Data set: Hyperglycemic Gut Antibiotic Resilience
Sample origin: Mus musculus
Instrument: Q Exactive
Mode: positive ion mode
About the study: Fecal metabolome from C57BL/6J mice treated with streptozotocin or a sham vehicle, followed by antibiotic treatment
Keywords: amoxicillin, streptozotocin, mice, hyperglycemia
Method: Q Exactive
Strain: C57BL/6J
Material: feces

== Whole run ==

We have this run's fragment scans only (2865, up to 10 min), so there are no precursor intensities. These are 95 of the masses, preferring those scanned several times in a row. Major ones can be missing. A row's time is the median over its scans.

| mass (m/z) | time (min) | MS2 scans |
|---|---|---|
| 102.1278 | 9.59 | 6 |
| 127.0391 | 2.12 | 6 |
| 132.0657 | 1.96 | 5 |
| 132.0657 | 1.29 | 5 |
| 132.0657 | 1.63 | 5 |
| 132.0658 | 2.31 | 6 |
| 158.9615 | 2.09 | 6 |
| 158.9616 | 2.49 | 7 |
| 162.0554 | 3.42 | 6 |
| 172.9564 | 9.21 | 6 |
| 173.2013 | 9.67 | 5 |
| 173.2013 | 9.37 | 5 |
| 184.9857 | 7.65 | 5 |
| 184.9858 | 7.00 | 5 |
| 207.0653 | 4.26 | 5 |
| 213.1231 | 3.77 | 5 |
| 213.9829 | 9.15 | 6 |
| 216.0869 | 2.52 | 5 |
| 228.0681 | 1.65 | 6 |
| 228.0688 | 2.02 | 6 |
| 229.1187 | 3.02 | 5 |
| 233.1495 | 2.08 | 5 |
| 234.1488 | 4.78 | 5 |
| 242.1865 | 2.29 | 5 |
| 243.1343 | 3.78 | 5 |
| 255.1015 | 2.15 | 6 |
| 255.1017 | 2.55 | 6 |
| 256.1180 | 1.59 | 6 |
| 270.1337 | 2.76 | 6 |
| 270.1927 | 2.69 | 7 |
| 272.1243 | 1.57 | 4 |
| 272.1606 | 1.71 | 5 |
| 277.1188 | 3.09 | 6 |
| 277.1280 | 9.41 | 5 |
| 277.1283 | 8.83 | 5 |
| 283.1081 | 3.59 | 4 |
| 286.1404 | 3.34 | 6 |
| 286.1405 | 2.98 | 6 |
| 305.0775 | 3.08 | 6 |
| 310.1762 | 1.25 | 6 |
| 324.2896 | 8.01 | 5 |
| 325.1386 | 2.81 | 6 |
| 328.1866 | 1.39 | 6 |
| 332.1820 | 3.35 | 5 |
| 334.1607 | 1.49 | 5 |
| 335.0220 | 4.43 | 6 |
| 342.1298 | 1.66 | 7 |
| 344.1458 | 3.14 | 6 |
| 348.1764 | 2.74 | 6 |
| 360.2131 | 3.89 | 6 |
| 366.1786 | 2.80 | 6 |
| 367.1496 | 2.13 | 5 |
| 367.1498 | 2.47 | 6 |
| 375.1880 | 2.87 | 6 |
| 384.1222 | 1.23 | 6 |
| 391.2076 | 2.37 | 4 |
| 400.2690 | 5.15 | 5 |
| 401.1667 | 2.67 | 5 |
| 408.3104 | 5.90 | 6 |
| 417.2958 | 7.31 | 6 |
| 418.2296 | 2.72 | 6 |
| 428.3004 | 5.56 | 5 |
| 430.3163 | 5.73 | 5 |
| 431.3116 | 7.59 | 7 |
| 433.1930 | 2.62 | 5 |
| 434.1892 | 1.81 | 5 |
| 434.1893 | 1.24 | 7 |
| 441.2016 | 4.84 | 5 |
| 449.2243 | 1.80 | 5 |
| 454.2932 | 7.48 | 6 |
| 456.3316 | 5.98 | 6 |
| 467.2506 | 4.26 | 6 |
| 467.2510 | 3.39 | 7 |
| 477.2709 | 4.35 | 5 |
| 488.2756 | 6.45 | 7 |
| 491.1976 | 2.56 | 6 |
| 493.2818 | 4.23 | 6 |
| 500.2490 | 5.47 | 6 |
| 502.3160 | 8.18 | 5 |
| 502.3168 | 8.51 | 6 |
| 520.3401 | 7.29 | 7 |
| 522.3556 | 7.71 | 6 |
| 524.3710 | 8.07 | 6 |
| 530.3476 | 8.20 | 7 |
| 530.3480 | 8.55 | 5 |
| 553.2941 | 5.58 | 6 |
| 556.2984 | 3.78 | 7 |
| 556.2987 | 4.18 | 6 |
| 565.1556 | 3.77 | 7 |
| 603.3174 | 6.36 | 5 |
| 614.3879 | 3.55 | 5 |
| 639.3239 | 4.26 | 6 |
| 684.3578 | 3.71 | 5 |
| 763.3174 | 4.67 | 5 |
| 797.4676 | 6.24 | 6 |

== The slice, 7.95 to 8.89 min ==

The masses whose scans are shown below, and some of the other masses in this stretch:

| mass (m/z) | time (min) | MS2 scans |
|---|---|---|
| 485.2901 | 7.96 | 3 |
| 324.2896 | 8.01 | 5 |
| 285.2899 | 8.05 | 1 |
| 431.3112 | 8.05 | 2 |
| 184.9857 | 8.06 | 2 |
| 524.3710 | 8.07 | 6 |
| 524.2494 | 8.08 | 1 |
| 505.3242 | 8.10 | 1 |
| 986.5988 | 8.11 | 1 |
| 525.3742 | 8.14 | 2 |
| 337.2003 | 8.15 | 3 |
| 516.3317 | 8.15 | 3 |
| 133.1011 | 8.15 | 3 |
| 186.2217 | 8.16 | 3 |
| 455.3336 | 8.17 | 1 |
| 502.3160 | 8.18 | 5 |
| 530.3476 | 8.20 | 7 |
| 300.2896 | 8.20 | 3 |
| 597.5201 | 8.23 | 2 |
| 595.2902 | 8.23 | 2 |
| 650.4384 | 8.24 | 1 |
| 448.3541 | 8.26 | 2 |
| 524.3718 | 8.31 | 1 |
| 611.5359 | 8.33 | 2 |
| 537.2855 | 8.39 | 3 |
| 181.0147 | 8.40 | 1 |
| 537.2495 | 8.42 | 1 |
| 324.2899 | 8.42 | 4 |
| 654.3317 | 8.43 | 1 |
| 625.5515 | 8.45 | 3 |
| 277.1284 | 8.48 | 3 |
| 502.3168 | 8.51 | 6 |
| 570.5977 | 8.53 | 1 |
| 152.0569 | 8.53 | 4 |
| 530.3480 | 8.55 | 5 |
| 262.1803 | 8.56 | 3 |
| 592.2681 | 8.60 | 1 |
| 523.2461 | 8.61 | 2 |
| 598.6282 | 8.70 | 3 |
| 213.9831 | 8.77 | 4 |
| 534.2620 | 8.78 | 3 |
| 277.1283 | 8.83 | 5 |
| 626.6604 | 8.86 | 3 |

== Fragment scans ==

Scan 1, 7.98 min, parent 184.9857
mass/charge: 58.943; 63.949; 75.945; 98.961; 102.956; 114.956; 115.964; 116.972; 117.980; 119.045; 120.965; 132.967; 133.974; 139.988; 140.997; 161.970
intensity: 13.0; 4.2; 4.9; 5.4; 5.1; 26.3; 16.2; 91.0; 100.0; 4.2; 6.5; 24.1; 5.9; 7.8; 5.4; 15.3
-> Likely inorganic or metal-containing ion. Estimated probability 0.80.

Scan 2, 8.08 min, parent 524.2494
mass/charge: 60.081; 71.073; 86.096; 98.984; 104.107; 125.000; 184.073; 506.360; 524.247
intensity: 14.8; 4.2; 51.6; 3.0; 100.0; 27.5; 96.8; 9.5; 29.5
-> By mass alone: 104.107 C5H14NO+, 86.096 C5H12N+, 60.081 C3H10N+. No confident formula. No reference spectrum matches.

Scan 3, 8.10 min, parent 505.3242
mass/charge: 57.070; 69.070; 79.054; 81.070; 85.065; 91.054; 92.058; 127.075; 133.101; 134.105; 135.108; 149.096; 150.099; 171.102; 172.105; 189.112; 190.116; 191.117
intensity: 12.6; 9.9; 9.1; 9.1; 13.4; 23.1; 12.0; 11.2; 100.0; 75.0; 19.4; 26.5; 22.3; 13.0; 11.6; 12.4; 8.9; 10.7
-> By mass alone: 171.102 C9H15O3+, 149.096 C10H13O+, 133.101 C10H13+, 127.075 C7H11O2+, 91.054 C7H7+, 85.065 C5H9O+, 81.070 C6H9+, 79.054 C6H7+, 69.070 C5H9+, 57.070 C4H9+. No confident formula. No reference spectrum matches.

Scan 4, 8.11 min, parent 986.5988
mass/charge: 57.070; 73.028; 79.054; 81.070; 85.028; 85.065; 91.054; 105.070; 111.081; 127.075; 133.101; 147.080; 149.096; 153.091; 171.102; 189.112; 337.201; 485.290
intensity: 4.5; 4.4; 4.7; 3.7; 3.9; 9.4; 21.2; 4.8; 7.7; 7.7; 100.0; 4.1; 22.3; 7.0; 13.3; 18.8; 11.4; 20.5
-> [2M+NH4]+ of C29H40O6, probably CCCc1ccc(C2OC(C(O)CO)C3OC(c4ccc(CCC)cc4)OC(CCC)C3O2)cc1. This ion alone may not settle the call. Estimated probability 0.74.
Peaks: m/z 485.290 C29H41O6+; m/z 337.201 C19H29O5+; m/z 189.112 C9H17O4+; m/z 171.102 C9H15O3+; m/z 153.091 C9H13O2+; m/z 149.096 C10H13O+; m/z 147.080 C10H11O+; m/z 133.101 C10H13+; m/z 127.075 C7H11O2+; m/z 111.081 C7H11O+; m/z 105.070 C8H9+; m/z 91.054 C7H7+ benzyl/tropylium; m/z 85.065 C5H9O+; m/z 79.054 C6H7+; m/z 73.028 C3H5O2+; m/z 57.070 C4H9+

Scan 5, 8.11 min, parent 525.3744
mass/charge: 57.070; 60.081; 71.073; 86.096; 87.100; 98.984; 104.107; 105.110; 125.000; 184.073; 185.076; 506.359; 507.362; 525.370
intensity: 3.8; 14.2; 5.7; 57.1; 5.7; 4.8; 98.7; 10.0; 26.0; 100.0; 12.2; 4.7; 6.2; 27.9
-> Ion formula C26H55NO7P+; adduct and structure open. The selected precursor is its M+1 isotope peak. Estimated probability 0.97.

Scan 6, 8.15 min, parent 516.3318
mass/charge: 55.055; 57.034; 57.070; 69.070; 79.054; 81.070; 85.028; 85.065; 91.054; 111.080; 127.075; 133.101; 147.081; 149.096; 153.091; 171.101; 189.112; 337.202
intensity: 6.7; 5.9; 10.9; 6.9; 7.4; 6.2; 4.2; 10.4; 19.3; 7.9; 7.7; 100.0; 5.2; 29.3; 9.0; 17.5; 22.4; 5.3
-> Ion C30H46NO6+, likely [M+NH4]+ of C30H42O6; structure open. Estimated probability 0.75.
Peaks: m/z 337.202 C19H29O5+; m/z 189.112 C9H17O4+; m/z 171.101 C9H15O3+; m/z 153.091 C9H13O2+; m/z 149.096 C10H13O+; m/z 147.081 C10H11O+; m/z 133.101 C10H13+; m/z 127.075 C7H11O2+; m/z 111.080 C7H11O+; m/z 91.054 C7H7+; m/z 85.065 C5H9O+; m/z 85.028 C4H5O2+; m/z 81.070 C6H9+; m/z 79.054 C6H7+; m/z 69.070 C5H9+; m/z 57.070 C4H9+; m/z 57.034 C3H5O+; m/z 55.055 C4H7+

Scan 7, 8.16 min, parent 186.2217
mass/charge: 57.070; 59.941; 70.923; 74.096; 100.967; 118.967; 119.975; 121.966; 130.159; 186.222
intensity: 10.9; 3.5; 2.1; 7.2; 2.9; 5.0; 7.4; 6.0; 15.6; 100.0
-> Ion formula C12H28N+; adduct and structure open. A better scan would help confirm this. Estimated probability 0.98.
Peaks: m/z 186.222 C12H28N+ precursor; m/z 130.159 C8H20N+ (loss of C4H8); m/z 74.096 C4H12N+; m/z 57.070 C4H9+

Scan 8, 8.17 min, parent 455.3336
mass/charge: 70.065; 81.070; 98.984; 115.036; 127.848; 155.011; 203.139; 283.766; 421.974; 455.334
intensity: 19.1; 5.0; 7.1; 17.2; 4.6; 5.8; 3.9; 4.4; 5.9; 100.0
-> By mass alone: 81.070 C6H9+, 70.065 C4H8N+. No confident formula. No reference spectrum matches.

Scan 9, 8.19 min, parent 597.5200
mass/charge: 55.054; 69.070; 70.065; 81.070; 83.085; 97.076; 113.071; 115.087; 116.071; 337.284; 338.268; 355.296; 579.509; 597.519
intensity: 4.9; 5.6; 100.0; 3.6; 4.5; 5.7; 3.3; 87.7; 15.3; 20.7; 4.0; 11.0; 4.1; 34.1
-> Ion C35H69N2O5+, likely [M+H]+ of C35H68N2O5; structure open. Estimated probability 0.95.
Structure candidates for C35H68N2O5 [M+H]+, most likely first: CCCCCCCCCCCCCCCC(=O)OC(CCCCCCCCCCC)CC(=O)NC(CCCN)C(=O)O (in silico) (0.17); CCCCCCCCCCCCCCCC(=O)OC(CCCCCC)CCCCCCC(=O)NC(CCCN)C(=O)O (0.13); other (0.70)
Peaks: m/z 597.519 C35H69N2O5+ precursor; m/z 579.509 C35H67N2O4+ (loss of H2O); m/z 355.296 C20H39N2O3+; m/z 337.284 C20H37N2O2+; m/z 116.071 C5H10NO2+; m/z 115.087 C5H11N2O+; m/z 97.076 C5H9N2+; m/z 83.085 C6H11+; m/z 70.065 C4H8N+; m/z 69.070 C5H9+; m/z 55.054 C4H7+

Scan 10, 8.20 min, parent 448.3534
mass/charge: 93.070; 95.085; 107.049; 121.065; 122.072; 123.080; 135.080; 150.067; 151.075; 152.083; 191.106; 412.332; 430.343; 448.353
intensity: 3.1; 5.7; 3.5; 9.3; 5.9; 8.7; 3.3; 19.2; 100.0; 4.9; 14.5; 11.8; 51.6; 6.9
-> Level 4: C26H45N3O3 | [M+H]+.
Peaks: m/z 448.353 C26H46N3O3+ precursor; m/z 430.343 C26H44N3O2+ (loss of H2O); m/z 412.332 C26H42N3O+ (loss of 2 H2O); m/z 191.106 C12H15O2+; m/z 151.075 C9H11O2+; m/z 150.067 C9H10O2+•; m/z 123.080 C8H11O+; m/z 121.065 C8H9O+; m/z 95.085 C7H11+

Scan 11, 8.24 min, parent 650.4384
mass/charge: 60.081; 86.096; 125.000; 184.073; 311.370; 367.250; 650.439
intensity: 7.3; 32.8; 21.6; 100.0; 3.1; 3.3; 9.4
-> Likely the lipid PC 25:1;O (C33H65NO9P, [M]+). Estimated probability 0.70.
Peaks: m/z 650.439 C33H65NO9P+ precursor; m/z 184.073 C5H15NO4P+; m/z 125.000 C2H6O4P+; m/z 86.096 C5H12N+; m/z 60.081 C3H10N+

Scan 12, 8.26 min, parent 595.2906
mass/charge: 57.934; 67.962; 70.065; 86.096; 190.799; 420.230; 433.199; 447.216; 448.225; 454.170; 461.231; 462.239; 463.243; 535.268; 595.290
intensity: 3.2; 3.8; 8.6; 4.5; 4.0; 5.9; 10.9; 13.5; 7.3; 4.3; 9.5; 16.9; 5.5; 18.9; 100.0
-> Neutral losses: C2H4O2 to 535.268. By mass alone: 86.096 C5H12N+, 70.065 C4H8N+. No confident formula. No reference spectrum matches.

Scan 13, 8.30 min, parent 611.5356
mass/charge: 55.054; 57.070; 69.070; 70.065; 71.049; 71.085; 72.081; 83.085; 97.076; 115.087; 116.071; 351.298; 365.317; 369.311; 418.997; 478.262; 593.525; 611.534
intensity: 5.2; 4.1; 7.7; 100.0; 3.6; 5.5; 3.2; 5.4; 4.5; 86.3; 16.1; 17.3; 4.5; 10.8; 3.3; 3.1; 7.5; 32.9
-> Ion C36H71N2O5+, likely [M+H]+ of C36H70N2O5; structure open. Estimated probability 0.94. Likely class: Carboxylic acids and derivatives.
Structure candidates for C36H70N2O5 [M+H]+, most likely first: CCCCCCCCCCCCCC(CC(=O)NC(CCCN)C(=O)O)OC(=O)CCCCCCCCCCCC(C)C (in silico) (0.08); CC(C)CCCCCCCCCCCC(=O)OC(CCCCCCCCCCC(C)C)CC(=O)NC(CCCN)C(=O)O (in silico) (0.03); other (0.89)
Peaks: m/z 611.534 C36H71N2O5+ precursor; m/z 593.525 C36H69N2O4+ (loss of H2O); m/z 369.311 C21H41N2O3+; m/z 365.317 C22H41N2O2+; m/z 116.071 C5H10NO2+; m/z 115.087 C5H11N2O+; m/z 97.076 C5H9N2+; m/z 83.085 C6H11+; m/z 71.085 C5H11+; m/z 70.065 C4H8N+; m/z 69.070 C5H9+; m/z 57.070 C4H9+; m/z 55.054 C4H7+

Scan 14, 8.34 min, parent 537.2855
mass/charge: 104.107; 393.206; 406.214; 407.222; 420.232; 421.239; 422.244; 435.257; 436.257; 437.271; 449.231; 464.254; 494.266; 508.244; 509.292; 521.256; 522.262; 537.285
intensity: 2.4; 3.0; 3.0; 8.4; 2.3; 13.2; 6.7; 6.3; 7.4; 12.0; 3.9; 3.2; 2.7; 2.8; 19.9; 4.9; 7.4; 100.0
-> Tentative composition C33H37N4O3+. Estimated probability 0.52.
Peaks: m/z 537.285 C33H37N4O3+ precursor; m/z 522.262 C32H34N4O3+•; m/z 521.256 C32H33N4O3+ (loss of CH4); m/z 509.292 C32H37N4O2+ (loss of CO); m/z 494.266 C31H34N4O2+•; m/z 437.271 C29H33N4+; m/z 435.257 C31H33NO+•; m/z 422.244 C25H32N3O3+; m/z 421.239 C28H29N4+; m/z 420.232 C30H30NO+; m/z 407.222 C27H27N4+; m/z 406.214 C24H28N3O3+; m/z 393.206 C26H25N4+; m/z 104.107 C5H14NO+

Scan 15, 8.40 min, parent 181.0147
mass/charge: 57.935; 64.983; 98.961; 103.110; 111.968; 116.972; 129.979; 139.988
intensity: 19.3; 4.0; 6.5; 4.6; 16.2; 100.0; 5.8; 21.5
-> Likely inorganic or metal-containing ion. Estimated probability 0.80.

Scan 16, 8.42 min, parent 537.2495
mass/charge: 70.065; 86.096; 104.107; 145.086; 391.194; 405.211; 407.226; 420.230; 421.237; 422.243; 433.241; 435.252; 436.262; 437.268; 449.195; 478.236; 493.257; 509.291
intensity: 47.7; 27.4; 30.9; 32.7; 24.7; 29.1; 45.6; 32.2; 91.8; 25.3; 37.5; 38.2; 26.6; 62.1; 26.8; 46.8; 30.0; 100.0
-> Tentative composition C32H33N4O4+. A better scan would help confirm this.

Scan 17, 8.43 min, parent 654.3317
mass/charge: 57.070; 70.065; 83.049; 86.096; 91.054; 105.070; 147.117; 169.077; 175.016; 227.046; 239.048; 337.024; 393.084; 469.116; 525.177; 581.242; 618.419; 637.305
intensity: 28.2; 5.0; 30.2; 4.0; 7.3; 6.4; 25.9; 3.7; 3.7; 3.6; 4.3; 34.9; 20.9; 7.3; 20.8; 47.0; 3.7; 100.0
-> Tentatively CC(C)(C)c1ccc(OP2(=O)OCC3(CO2)COP(=O)(Oc2ccc(C(C)(C)C)cc2C(C)(C)C)OC3)c(C(C)(C)C)c1 (C33H50O8P2, [M+NH4]+). Estimated probability 0.51.
Structure candidates for C33H50O8P2 [M+NH4]+, most likely first: CC(C)(C)c1ccc(OP2(=O)OCC3(CO2)COP(=O)(Oc2ccc(C(C)(C)C)cc2C(C)(C)C)OC3)c(C(C)(C)C)c1 (0.51); other (0.49)
Peaks: m/z 637.305 C33H51O8P2+ (loss of NH3); m/z 581.242 C29H43O8P2+ (loss of C4H11N); m/z 469.116 C21H27O8P2+; m/z 393.084 C15H23O8P2+; m/z 337.024 C11H15O8P2+; m/z 147.117 C11H15+; m/z 105.070 C8H9+; m/z 91.054 C7H7+; m/z 83.049 C5H7O+; m/z 57.070 C4H9+

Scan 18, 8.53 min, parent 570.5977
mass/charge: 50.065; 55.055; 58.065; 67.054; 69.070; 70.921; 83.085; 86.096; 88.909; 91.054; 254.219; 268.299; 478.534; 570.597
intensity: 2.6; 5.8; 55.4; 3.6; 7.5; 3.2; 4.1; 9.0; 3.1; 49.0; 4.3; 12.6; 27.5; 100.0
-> Ion formula C40H76N+; adduct and structure open. Estimated probability 1.00. Likely class: Benzene and substituted derivatives.
Peaks: m/z 570.597 C40H76N+ precursor; m/z 478.534 C33H68N+ (loss of C7H8); m/z 268.299 C18H38N+; m/z 91.054 C7H7+; m/z 86.096 C5H12N+; m/z 83.085 C6H11+; m/z 69.070 C5H9+; m/z 67.054 C5H7+; m/z 58.065 C3H8N+; m/z 55.055 C4H7+

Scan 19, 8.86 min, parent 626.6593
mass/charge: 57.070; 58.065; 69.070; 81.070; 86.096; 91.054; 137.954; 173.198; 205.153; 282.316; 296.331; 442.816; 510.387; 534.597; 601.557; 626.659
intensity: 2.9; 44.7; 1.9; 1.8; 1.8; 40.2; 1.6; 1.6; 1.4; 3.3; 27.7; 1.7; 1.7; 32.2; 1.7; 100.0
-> Ion formula C44H84N+; adduct and structure open. Estimated probability 0.93.
Peaks: m/z 626.659 C44H84N+ precursor; m/z 534.597 C37H76N+ (loss of C7H8); m/z 296.331 C20H42N+; m/z 282.316 C19H40N+; m/z 91.054 C7H7+; m/z 69.070 C5H9+; m/z 58.065 C3H8N+; m/z 57.070 C4H9+

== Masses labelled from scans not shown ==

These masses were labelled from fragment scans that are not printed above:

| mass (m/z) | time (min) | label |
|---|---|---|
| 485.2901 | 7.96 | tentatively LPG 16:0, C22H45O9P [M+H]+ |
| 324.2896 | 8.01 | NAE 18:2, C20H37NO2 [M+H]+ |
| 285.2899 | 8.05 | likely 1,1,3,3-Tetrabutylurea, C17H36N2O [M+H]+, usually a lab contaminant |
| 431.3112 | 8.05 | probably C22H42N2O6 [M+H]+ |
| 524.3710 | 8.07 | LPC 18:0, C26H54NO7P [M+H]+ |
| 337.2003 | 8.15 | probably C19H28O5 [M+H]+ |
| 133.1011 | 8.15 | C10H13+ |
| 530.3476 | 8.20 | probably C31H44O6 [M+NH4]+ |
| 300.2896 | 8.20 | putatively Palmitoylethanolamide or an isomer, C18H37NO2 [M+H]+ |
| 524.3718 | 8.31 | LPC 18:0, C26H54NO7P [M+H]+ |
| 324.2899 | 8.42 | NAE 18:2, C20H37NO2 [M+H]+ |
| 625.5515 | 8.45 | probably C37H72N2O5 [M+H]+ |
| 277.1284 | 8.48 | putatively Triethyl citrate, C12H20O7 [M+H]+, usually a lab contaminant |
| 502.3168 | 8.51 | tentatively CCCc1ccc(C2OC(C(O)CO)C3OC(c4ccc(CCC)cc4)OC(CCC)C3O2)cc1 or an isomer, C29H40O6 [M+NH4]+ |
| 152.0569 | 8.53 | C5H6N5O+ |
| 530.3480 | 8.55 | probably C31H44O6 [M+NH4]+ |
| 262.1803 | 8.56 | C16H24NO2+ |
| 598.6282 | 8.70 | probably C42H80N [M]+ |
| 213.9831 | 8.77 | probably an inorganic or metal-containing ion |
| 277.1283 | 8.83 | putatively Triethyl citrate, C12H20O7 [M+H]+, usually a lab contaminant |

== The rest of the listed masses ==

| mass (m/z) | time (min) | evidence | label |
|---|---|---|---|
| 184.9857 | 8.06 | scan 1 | probably an inorganic or metal-containing ion |
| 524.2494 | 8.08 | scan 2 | unassigned |
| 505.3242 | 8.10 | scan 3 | unassigned |
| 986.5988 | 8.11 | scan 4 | likely CCCc1ccc(C2OC(C(O)CO)C3OC(c4ccc(CCC)cc4)OC(CCC)C3O2)cc1, C29H40O6 [2M+NH4]+ |
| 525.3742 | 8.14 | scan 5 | perhaps an isotope peak of C26H55NO7P+ |
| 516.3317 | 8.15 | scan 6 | probably C30H42O6 [M+NH4]+ |
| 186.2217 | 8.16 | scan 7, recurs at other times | probably C12H28N+ (perhaps background, or a peak's tail) |
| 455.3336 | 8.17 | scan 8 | unassigned |
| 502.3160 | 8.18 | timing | probably [M+NH4]+ of the molecule that gives 986.5988 (C29H40O6) |
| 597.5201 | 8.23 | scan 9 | probably C35H68N2O5 [M+H]+ |
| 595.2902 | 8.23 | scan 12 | unassigned |
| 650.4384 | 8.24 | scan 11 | likely PC 25:1;O, C33H65NO9P [M]+ |
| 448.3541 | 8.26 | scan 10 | probably C26H45N3O3 [M+H]+ |
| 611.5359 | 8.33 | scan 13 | probably C36H70N2O5 [M+H]+ |
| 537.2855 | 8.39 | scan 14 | tentatively C33H37N4O3+ |
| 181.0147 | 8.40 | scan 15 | probably an inorganic or metal-containing ion |
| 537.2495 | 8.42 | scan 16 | tentatively C32H33N4O4+ |
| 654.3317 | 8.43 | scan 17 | tentatively CC(C)(C)c1ccc(OP2(=O)OCC3(CO2)COP(=O)(Oc2ccc(C(C)(C)C)cc2C(C)(C)C)OC3)c(C(C)(C)C)c1, C33H50O8P2 [M+NH4]+, usually a lab contaminant |
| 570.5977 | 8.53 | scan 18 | C40H76N+ |
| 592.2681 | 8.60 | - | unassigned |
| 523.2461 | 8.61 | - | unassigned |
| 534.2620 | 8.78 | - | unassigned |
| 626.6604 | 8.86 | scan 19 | C44H84N+ |

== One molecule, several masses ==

- At 8.11 min, 2 masses probably come from one molecule, likely CCCc1ccc(C2OC(C(O)CO)C3OC(c4ccc(CCC)cc4)OC(CCC)C3O2)cc1 (C29H40O6): 986.5988 [2M+NH4]+ and 502.3160 [M+NH4]+.